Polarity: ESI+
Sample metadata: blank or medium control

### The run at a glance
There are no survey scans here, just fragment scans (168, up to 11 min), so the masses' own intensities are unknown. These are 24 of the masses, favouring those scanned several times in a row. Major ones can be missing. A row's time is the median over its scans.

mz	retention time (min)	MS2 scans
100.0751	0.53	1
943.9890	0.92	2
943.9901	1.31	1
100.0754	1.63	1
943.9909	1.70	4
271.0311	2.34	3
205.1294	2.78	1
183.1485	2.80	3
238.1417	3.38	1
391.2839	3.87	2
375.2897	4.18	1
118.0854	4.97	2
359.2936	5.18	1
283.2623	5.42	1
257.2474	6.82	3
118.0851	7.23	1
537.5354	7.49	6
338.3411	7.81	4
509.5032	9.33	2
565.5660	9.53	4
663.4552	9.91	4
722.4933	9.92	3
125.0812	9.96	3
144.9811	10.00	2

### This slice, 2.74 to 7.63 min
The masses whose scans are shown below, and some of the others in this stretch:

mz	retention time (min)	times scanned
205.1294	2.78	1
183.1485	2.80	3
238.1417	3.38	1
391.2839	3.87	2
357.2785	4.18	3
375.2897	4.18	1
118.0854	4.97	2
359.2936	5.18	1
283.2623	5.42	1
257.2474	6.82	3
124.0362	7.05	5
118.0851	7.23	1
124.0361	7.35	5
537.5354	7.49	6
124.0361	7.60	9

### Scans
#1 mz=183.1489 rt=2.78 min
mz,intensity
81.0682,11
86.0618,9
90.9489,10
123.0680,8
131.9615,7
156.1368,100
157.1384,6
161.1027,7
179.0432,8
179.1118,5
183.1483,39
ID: The ion is C10H19N2O+. A better scan would help confirm this.

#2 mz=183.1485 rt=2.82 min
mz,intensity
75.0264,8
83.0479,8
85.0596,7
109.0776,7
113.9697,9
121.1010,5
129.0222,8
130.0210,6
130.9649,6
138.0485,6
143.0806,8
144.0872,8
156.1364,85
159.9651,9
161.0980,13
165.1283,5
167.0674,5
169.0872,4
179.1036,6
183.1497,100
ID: The ion is C10H19N2O+. A better scan would help confirm this.

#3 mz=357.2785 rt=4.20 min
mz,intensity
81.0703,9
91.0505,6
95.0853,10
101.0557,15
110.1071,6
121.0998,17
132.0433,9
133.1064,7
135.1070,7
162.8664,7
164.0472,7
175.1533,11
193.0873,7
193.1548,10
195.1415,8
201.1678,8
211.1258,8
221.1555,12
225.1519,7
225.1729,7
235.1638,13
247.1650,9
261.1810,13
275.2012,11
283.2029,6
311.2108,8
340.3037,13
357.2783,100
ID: Ion formula probably C24H37O2+.

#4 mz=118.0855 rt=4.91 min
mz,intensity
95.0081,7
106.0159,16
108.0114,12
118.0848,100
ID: Ion formula probably C5H12NO2+. A better scan would help confirm this.

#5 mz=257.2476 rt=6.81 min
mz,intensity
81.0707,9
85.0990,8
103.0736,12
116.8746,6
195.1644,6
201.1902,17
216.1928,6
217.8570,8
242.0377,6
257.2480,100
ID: Likely formula C16H32O2 ([M+H]+, ion C16H33O2+).

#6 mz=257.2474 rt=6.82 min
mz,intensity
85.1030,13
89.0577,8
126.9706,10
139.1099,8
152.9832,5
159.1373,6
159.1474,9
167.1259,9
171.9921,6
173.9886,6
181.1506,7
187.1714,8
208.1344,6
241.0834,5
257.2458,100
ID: Likely formula C16H32O2 ([M+H]+, ion C16H33O2+).

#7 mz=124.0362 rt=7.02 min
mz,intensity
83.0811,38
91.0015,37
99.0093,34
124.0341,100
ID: Ion formula probably C4H7NNaO2+. A better scan would help confirm this.

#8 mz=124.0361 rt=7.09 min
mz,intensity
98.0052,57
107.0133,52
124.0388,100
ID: Ion formula probably C4H7NNaO2+. A better scan would help confirm this.

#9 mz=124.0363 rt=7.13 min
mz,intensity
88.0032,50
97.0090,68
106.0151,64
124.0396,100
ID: Ion formula probably C4H7NNaO2+. A better scan would help confirm this.

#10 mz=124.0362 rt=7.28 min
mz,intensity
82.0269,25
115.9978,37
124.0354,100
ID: Ion formula probably C4H7NNaO2+. A better scan would help confirm this.

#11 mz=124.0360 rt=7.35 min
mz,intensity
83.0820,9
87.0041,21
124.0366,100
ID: Ion formula probably C4H7NNaO2+. A better scan would help confirm this.

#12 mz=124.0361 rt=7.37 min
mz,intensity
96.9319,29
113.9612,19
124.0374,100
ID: Ion formula probably C4H7NNaO2+. A better scan would help confirm this.

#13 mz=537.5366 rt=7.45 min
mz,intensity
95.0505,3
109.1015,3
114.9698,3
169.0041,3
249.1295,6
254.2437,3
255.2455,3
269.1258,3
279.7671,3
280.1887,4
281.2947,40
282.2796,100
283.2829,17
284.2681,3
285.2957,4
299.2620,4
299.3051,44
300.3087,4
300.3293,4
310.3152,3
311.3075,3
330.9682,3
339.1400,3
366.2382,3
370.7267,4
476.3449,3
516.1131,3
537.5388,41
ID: Tentatively N-[2-(hexadecanoylamino)ethyl]hexadecanamide, CCCCCCCCCCCCCCCC(=O)NCCNC(=O)CCCCCCCCCCCCCCC or a related isomer (C34H68N2O2, [M+H]+). A better scan would help confirm this. Confidence 0.63.
Peak formulas, by exact mass: m/z 281.2947 C18H37N2+ | m/z 282.2796 C18H36NO+ | m/z 299.3051 C18H39N2O+ | m/z 537.5388 precursor

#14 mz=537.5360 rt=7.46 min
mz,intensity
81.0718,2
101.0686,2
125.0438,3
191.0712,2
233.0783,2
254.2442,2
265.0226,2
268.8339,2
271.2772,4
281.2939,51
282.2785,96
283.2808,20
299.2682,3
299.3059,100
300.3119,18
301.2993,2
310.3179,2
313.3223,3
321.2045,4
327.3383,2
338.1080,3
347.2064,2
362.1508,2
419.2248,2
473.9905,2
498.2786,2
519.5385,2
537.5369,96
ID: Tentatively N-[2-(hexadecanoylamino)ethyl]hexadecanamide, CCCCCCCCCCCCCCCC(=O)NCCNC(=O)CCCCCCCCCCCCCCC or a related isomer (C34H68N2O2, [M+H]+). Confidence 0.65.
Peak formulas, by exact mass: m/z 281.2939 C18H37N2+ | m/z 282.2785 C18H36NO+ | m/z 299.3059 C18H39N2O+ | m/z 537.5369 precursor

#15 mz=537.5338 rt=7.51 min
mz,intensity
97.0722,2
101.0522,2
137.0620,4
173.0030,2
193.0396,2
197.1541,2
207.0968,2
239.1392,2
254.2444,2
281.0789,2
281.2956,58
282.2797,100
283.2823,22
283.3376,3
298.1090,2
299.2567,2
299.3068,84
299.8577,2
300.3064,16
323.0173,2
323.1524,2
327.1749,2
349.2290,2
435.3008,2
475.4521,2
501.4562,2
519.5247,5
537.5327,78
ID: Tentatively N-[2-(hexadecanoylamino)ethyl]hexadecanamide, CCCCCCCCCCCCCCCC(=O)NCCNC(=O)CCCCCCCCCCCCCCC or a related isomer (C34H68N2O2, [M+H]+). Confidence 0.66. Likely class: Fatty Acyls.
Peak formulas, by exact mass: m/z 281.2956 C18H37N2+ | m/z 282.2797 C18H36NO+ | m/z 299.3068 C18H39N2O+ | m/z 519.5247 C34H67N2O+ loss of H2O | m/z 537.5327 precursor

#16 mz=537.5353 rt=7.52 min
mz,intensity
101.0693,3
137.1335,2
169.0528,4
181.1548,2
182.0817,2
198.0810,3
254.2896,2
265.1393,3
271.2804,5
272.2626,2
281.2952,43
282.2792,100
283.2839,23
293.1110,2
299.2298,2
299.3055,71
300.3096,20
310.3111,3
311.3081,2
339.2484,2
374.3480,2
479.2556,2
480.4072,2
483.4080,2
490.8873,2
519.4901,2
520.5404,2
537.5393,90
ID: Candidate ion formulas, none certain: C34H69N2O2+ 0.35.

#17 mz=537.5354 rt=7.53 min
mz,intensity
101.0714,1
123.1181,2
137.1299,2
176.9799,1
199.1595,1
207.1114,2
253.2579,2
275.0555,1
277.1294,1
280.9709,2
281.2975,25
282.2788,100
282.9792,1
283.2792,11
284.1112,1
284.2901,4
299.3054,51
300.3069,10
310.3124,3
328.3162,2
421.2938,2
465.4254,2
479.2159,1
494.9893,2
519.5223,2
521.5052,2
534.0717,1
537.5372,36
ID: Tentatively N-[2-(hexadecanoylamino)ethyl]hexadecanamide, CCCCCCCCCCCCCCCC(=O)NCCNC(=O)CCCCCCCCCCCCCCC or a related isomer (C34H68N2O2, [M+H]+). Confidence 0.63. Likely class: Fatty Acyls. A better scan would help confirm this.
Peak formulas, by exact mass: m/z 282.2788 C18H36NO+ | m/z 299.3054 C18H39N2O+ | m/z 537.5372 precursor

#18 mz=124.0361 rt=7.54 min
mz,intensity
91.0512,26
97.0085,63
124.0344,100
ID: Ion formula probably C4H7NNaO2+. A better scan would help confirm this.

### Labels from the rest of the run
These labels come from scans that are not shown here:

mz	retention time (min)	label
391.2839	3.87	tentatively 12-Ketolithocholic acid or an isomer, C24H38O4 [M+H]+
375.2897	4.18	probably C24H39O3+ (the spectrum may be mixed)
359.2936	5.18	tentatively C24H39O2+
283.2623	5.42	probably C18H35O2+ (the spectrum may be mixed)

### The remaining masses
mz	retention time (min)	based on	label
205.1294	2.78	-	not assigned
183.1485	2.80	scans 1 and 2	probably C10H19N2O+
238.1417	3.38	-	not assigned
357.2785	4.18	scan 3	tentatively C24H37O2+
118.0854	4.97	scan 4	tentatively C5H12NO2+
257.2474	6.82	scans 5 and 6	probably C16H32O2 [M+H]+
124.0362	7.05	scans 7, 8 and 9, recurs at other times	tentatively C4H7NNaO2+ (perhaps background, or a peak's tail)
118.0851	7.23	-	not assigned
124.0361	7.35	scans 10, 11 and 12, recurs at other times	tentatively C4H7NNaO2+ (perhaps background, or a peak's tail)
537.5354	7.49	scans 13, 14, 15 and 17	tentatively N-[2-(hexadecanoylamino)ethyl]hexadecanamide or an isomer, C34H68N2O2 [M+H]+, usually a lab contaminant
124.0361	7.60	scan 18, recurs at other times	tentatively C4H7NNaO2+ (perhaps background, or a peak's tail)